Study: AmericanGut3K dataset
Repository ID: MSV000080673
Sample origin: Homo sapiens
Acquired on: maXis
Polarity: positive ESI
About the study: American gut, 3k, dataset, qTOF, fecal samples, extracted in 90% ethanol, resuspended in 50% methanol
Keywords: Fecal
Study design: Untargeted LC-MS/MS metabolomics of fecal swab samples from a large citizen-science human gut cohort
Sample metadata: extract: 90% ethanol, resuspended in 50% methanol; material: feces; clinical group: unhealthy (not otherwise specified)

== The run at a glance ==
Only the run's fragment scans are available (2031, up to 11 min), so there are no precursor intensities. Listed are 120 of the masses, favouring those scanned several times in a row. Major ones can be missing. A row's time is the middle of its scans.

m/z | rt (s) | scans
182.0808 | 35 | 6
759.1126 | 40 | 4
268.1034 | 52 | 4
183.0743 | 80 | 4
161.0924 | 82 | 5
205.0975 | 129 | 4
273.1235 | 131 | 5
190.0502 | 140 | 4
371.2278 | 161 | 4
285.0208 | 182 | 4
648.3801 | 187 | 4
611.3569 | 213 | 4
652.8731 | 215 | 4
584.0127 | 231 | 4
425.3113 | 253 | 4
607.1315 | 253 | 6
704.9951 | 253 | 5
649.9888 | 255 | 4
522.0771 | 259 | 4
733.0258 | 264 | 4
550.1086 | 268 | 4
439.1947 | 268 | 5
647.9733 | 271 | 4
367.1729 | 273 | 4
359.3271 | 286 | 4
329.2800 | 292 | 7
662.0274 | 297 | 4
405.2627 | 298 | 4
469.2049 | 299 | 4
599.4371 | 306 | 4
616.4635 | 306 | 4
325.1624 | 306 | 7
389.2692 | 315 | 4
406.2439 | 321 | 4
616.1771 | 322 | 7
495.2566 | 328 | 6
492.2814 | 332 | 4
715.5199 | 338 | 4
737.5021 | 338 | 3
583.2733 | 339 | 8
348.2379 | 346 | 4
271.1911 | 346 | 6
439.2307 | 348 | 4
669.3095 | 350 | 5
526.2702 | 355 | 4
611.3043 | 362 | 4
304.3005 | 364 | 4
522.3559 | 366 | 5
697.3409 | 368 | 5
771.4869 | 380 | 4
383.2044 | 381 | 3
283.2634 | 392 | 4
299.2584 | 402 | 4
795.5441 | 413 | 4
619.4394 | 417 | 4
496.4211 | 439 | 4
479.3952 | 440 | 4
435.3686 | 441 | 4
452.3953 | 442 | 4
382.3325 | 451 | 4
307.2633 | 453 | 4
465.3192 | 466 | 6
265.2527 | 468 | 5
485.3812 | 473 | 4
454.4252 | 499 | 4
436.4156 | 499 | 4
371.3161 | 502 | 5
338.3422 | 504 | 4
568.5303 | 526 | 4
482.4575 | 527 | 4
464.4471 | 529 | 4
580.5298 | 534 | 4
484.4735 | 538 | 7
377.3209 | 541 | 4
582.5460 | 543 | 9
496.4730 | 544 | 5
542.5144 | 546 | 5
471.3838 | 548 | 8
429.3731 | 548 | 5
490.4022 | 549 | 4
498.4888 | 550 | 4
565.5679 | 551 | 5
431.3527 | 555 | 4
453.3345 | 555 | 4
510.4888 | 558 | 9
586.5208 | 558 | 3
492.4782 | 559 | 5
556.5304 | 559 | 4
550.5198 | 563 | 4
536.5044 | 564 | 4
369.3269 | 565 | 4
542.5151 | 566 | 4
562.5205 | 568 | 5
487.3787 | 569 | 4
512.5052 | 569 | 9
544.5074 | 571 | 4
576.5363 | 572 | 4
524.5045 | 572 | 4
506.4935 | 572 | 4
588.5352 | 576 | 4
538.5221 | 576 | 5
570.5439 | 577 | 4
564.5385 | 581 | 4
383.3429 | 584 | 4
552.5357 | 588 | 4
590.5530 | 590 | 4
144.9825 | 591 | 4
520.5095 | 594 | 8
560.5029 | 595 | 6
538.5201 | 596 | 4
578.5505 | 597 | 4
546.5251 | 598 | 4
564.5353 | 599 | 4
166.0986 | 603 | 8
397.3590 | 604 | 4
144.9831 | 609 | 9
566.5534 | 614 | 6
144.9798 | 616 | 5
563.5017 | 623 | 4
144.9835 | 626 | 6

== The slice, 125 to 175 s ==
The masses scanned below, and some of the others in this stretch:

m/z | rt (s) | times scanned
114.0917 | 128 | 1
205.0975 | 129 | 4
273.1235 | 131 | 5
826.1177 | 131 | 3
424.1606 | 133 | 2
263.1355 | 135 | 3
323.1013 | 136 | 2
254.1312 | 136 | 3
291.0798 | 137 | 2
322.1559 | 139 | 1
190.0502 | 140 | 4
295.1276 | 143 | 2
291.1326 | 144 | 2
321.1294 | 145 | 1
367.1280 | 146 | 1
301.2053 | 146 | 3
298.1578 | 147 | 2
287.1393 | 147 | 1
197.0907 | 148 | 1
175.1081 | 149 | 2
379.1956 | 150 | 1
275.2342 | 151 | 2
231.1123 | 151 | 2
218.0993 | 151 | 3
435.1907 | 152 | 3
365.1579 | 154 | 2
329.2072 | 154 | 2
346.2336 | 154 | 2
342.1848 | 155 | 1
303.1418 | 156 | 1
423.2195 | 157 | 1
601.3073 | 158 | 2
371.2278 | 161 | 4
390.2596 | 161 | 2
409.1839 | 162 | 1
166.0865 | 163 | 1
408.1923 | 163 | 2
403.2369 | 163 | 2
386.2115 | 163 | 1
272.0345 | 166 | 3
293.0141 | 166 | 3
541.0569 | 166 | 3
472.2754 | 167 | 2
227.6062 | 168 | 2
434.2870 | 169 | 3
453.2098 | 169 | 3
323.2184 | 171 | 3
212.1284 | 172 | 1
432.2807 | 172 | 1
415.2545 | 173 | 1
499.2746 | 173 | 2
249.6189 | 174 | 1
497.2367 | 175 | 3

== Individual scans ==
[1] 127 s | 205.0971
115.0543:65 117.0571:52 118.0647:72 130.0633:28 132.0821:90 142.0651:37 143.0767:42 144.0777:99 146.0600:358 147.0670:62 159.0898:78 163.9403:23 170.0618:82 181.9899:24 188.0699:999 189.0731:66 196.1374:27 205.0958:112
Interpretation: [M+H]+, C11H12N2O2, NC(Cc1c[nH]c2ccccc12)C(=O)O, Tryptophan [level 2] Could also be O=C(O)CNCc1c[nH]c2ccccc12. Belongs to Organoheterocyclic compounds / Indoles and derivatives.
Peak formulas, by exact mass: 115.0543: C9H7+ (C2H6N2O2 lost); 118.0647: C8H8N+ (C3H5NO2 lost); 142.0651: C10H8N+ (CH5NO2 lost); 146.0600: C9H8NO+ (C2H5NO lost); 205.0958: C11H13N2O2+ precursor

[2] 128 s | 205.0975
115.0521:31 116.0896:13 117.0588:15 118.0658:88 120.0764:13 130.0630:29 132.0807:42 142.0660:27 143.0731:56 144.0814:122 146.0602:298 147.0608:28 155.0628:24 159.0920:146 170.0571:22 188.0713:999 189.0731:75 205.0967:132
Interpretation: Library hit: Tryptophan; C11H12N2O2; [M+H]+; NC(Cc1c[nH]c2ccccc12)C(=O)O. Alternative with the same formula: O=C(O)CNCc1c[nH]c2ccccc12. Belongs to Organoheterocyclic compounds / Indoles and derivatives.
Peak formulas, by exact mass: 118.0658: C8H8N+ (C3H5NO2 lost); 132.0807: C9H10N+ (C2H3NO2 lost); 142.0660: C10H8N+ (CH5NO2 lost); 144.0814: C10H10N+ (CH3NO2 lost); 146.0602: C9H8NO+ (C2H5NO lost); 159.0920: C10H11N2+ (CH2O2 lost); 188.0713: C11H10NO2+ (NH3 lost); 205.0967: C11H13N2O2+ precursor

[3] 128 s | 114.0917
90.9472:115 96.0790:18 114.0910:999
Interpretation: The ion is C6H12NO+. A better scan would help confirm this.

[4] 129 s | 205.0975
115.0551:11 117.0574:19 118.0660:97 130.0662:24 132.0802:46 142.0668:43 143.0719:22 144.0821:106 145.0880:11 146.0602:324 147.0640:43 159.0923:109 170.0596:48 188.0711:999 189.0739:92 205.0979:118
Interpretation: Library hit: Tryptophan; C11H12N2O2; [M+H]+; NC(Cc1c[nH]c2ccccc12)C(=O)O. The isomer O=C(O)CNCc1c[nH]c2ccccc12 fits about as well. Belongs to Organoheterocyclic compounds > Indoles and derivatives.
Peak formulas, by exact mass: 115.0551: C9H7+ (C2H6N2O2 lost); 118.0660: C8H8N+ (C3H5NO2 lost); 130.0662: C9H8N+ (C2H5NO2 lost); 132.0802: C9H10N+ (C2H3NO2 lost); 146.0602: C9H8NO+ (C2H5NO lost); 159.0923: C10H11N2+ (CH2O2 lost); 170.0596: C11H8NO+ (H2O + NH3 lost); 188.0711: C11H10NO2+ (NH3 lost); 205.0979: C11H13N2O2+ precursor

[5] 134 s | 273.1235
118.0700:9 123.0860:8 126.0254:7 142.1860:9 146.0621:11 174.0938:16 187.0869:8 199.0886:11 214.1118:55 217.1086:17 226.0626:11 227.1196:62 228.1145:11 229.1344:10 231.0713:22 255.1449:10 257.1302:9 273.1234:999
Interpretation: C15H17N2O3+; most likely C15H16N2O3 as [M+H]+. No structure assigned.

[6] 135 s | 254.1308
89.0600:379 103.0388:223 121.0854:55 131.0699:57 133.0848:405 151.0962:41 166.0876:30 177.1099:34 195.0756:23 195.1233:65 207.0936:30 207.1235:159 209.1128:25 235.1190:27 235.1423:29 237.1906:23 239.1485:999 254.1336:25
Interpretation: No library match. No confident formula.

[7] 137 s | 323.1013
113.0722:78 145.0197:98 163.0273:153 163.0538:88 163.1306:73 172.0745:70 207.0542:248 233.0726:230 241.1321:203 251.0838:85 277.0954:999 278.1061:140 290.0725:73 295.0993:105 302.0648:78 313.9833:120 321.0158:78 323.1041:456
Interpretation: [M+H]+ of C11H19N2O7P; best candidate, uncertain: CC(C)(C)c1onc(OCP(=O)(O)O)c1CC(N)C(=O)O. A better scan would help confirm this.
Ranked candidates for C11H19N2O7P [M+H]+: CC(C)(C)c1onc(OCP(=O)(O)O)c1CC(N)C(=O)O 66%; other 34%
Peak formulas, by exact mass: 163.0273: C4H8N2O3P+ (C7H12O4 lost); 172.0745: C4H15NO4P+ (C7H5NO3 lost); 207.0542: C6H12N2O4P+ (C5H8O3 lost); 277.0954: C10H18N2O5P+ (CH2O2 lost); 323.1041: C11H20N2O7P+ precursor

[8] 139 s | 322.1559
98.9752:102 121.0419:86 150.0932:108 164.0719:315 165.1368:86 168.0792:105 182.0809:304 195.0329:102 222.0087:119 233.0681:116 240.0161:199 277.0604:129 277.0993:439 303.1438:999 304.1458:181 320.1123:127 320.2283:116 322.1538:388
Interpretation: Tentative composition C19H20N3O2+. A better scan would help confirm this.

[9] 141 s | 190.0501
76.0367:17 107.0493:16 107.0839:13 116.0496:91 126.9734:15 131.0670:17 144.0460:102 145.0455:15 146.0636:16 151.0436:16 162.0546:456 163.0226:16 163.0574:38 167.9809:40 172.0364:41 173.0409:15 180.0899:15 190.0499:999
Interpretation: [M+H]+ of C10H7NO3; best candidate, uncertain: Kynurenic acid, O=C(O)c1cc(=O)c2ccccc2[nH]1. A better scan would help confirm this.
Ranked candidates for C10H7NO3 [M+H]+: Kynurenic acid, O=C(O)c1cc(=O)c2ccccc2[nH]1 54%; 8-hydroxy-2-quinolinecarboxylic acid, O=C(O)c1ccc2cccc(O)c2n1 10%; other 36%
Peak formulas, by exact mass: 116.0496: C8H6N+ (C2H2O3 lost); 162.0546: C9H8NO2+ (CO lost); 190.0499: C10H8NO3+ precursor

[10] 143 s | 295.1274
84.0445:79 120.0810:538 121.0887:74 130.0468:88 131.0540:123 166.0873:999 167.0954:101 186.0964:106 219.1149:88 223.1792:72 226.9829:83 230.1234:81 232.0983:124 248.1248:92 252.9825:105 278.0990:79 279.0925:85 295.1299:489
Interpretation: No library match. No confident formula. Small ions: 120.0810 C8H10N+, 84.0445 C4H6NO+.

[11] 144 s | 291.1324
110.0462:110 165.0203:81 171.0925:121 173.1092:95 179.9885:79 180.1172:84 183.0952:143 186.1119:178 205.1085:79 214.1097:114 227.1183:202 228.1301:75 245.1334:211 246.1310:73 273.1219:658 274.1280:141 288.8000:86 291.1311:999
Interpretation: Tentative composition C13H20N2NaO4+. This ion alone may not settle the call.
Peak formulas, by exact mass: 171.0925: C11H11N2+; 186.1119: C9H16NO3+ (C4H4NNaO lost); 214.1097: C13H14N2O+•; 273.1219: C13H18N2NaO3+ (H2O lost); 291.1311: C13H20N2NaO4+ precursor

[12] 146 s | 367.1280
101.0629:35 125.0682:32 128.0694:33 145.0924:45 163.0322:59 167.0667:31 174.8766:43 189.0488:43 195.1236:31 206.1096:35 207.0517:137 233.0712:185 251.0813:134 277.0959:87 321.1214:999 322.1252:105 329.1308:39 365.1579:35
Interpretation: Tentative composition C20H19N2O5+. A better scan would help confirm this.

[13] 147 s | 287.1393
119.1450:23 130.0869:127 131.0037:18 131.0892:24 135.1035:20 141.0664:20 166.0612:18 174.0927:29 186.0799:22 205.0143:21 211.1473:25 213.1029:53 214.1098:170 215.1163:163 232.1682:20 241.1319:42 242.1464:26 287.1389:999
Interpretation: C16H19N2O3+; most likely C16H18N2O3 as [M+H]+. No structure assigned.

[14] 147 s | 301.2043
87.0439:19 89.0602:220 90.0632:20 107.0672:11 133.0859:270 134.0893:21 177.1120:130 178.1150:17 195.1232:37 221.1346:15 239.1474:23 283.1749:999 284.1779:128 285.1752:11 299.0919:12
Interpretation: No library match. No confident formula. Small ions: 89.0602 C4H9O2+.

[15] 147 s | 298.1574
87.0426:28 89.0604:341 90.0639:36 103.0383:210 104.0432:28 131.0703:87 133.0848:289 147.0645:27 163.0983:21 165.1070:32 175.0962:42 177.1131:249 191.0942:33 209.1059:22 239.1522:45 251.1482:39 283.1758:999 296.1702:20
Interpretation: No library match. No confident formula. Small ions: 89.0604 C4H9O2+.

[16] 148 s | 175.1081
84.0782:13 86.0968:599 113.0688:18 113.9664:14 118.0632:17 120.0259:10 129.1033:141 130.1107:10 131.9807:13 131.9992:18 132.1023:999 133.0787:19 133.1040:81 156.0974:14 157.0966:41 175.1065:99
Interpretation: C7H15N2O3+; most likely C7H14N2O3 as [M+H]+. No structure assigned. Class: Carboxylic acids and derivatives.
Ranked candidates for C7H14N2O3 [M+H]+: CC(C)CC(NC(N)=O)C(=O)O 43%; 2-(carbamoylamino)-3-methylpentanoic acid, CCC(C)C(NC(N)=O)C(=O)O 9%; other 48%
Peak formulas, by exact mass: 86.0968: C5H12N+ (C2H3NO3 lost); 129.1033: C6H13N2O+ (CH2O2 lost); 132.1023: C6H14NO2+ (HNCO lost); 157.0966: C7H13N2O2+ (H2O lost); 175.1065: C7H15N2O3+ precursor

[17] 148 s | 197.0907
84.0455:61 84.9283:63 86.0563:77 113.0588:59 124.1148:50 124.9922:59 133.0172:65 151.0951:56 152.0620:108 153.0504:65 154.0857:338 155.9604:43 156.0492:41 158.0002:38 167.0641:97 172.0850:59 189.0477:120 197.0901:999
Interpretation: Elutes with scan 16, and the two masses fit one molecule, C7H14N2O3, as [M+H]+ there and [M+Na]+ here. The ion is then C7H14N2NaO3+.

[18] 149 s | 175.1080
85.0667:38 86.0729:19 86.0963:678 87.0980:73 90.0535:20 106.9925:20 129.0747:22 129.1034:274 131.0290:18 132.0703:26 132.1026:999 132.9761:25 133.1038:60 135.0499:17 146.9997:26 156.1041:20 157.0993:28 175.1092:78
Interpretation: Tentative composition C7H15N2O3+. The call may need more than this one scan.
Ranked candidates for C7H14N2O3 [M+H]+: CC(C)CC(NC(N)=O)C(=O)O 19%; 2-(carbamoylamino)-3-methylpentanoic acid, CCC(C)C(NC(N)=O)C(=O)O 4%; other 77%
Peak formulas, by exact mass: 86.0963: C5H12N+ (C2H3NO3 lost); 129.1034: C6H13N2O+ (CH2O2 lost); 132.1026: C6H14NO2+ (HNCO lost); 175.1092: C7H15N2O3+ precursor

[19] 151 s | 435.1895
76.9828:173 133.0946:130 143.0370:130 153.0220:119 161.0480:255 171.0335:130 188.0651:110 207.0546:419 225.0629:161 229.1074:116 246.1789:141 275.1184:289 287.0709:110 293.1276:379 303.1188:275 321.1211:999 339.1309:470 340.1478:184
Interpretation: Tentative composition C23H28N2NaO5+.
Peak formulas, by exact mass: 143.0370: C9H5NO+•; 161.0480: C9H7NO2+•; 225.0629: C11H10N2NaO2+; 229.1074: C11H17O5+; 275.1184: C18H15N2O+; 293.1276: C16H18N2NaO2+ (C7H10O3 lost); 321.1211: C17H18N2NaO3+ (C6H10O2 lost); 339.1309: C17H20N2NaO4+ (C6H8O lost)

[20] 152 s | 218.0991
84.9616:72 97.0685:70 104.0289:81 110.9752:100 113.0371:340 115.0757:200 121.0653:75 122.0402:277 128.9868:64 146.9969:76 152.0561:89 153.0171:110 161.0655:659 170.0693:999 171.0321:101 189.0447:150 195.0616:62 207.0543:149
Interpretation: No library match. No confident formula.

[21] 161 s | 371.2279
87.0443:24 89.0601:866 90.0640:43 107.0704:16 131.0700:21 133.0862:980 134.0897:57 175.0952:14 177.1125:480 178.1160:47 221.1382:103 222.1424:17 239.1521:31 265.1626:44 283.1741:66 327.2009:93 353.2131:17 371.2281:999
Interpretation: The ion is C16H35O9+. Class: Organooxygen compounds.
Peak formulas, by exact mass: 89.0601: C4H9O2+; 221.1382: C10H21O5+ (C6H14O4 lost); 327.2009: C14H31O8+ (C2H4O lost); 371.2281: C16H35O9+ precursor

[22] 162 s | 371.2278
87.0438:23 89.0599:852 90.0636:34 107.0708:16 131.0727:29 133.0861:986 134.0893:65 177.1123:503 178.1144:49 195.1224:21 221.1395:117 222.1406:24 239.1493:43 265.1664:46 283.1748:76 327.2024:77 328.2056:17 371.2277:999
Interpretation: The ion is C16H35O9+. Class: Organooxygen compounds.
Peak formulas, by exact mass: 89.0599: C4H9O2+; 221.1395: C10H21O5+ (C6H14O4 lost); 239.1493: C10H23O6+ (C6H12O3 lost); 283.1748: C12H27O7+ (C4H8O2 lost); 327.2024: C14H31O8+ (C2H4O lost); 371.2277: C16H35O9+ precursor

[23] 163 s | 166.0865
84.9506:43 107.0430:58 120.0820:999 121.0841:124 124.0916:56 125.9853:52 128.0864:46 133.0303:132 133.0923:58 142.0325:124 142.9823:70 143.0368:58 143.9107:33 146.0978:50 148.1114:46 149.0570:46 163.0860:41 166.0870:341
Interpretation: C9H12NO2+; most likely C9H11NO2 as [M+H]+. No structure assigned.
Ranked candidates for C9H11NO2 [M+H]+: Phenylalanine, NC(Cc1ccccc1)C(=O)O 13%; other 87%
Peak formulas, by exact mass: 120.0820: C8H10N+ (CH2O2 lost); 166.0870: C9H12NO2+ precursor

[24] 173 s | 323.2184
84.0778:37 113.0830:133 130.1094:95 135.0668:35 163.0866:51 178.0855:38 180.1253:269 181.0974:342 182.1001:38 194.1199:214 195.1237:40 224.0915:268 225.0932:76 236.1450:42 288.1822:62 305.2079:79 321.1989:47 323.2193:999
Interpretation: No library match. No confident formula. Neutral losses: H2O to 305.2079, H2O + NH3 to 288.1822. Small ions: 135.0668 C6H7N4+.

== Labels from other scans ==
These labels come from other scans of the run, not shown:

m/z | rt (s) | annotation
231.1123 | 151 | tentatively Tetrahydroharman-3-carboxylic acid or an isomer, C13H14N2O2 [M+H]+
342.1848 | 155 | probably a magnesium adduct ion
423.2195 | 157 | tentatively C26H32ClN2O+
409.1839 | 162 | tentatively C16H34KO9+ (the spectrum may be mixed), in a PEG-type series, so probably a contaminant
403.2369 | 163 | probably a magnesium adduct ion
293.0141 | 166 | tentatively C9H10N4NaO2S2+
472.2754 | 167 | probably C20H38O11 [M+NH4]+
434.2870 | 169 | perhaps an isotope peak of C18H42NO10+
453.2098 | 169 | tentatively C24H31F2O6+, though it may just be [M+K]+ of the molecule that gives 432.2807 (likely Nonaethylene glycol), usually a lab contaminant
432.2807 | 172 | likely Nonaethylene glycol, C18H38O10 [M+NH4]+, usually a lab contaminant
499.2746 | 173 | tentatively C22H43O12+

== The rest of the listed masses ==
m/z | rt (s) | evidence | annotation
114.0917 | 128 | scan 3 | probably C6H12NO+
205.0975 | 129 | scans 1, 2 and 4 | putatively Tryptophan or an isomer, C11H12N2O2 [M+H]+
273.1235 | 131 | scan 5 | probably C15H16N2O3 [M+H]+
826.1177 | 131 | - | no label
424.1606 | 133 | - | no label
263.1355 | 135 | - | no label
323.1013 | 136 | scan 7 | tentatively CC(C)(C)c1onc(OCP(=O)(O)O)c1CC(N)C(=O)O, C11H19N2O7P [M+H]+
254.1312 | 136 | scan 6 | no label
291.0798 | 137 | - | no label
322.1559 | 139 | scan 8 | tentatively C19H20N3O2+
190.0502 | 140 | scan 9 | tentatively Kynurenic acid, C10H7NO3 [M+H]+
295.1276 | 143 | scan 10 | no label
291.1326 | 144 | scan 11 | tentatively C13H20N2NaO4+
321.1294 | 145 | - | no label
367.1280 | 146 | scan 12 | tentatively C20H19N2O5+
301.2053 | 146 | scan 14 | no label
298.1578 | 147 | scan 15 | no label
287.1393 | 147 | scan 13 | probably C16H18N2O3 [M+H]+
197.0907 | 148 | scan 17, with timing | probably [M+Na]+ of the molecule that gives 175.1081 (C7H14N2O3)
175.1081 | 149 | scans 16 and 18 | probably C7H14N2O3 [M+H]+
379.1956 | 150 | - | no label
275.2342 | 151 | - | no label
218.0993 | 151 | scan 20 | no label
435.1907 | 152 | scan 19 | tentatively C23H28N2NaO5+
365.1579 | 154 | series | probably an ethoxylated polymer, one of a series 44.026 Da apart in neutral mass
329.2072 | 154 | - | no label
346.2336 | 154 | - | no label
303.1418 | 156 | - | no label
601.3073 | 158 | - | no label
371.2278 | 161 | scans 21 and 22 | C16H35O9+
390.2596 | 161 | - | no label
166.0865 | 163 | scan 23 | probably C9H11NO2 [M+H]+
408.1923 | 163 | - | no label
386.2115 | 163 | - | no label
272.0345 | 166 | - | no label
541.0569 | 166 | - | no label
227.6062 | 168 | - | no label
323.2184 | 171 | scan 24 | no label
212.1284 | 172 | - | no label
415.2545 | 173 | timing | probably [M+H]+ of the molecule that gives 432.2807 (likely Nonaethylene glycol), usually a lab contaminant
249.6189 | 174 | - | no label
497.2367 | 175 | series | probably an ethoxylated polymer, one of a series 44.026 Da apart in neutral mass

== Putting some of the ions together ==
- At 149 s, 2 masses probably come from one molecule, C7H14N2O3: 175.1081 [M+H]+ and 197.0907 [M+Na]+.
- At 172 s, 2 masses probably come from one molecule, likely Nonaethylene glycol (C18H38O10), usually a lab contaminant: 432.2807 [M+NH4]+ and 415.2545 [M+H]+.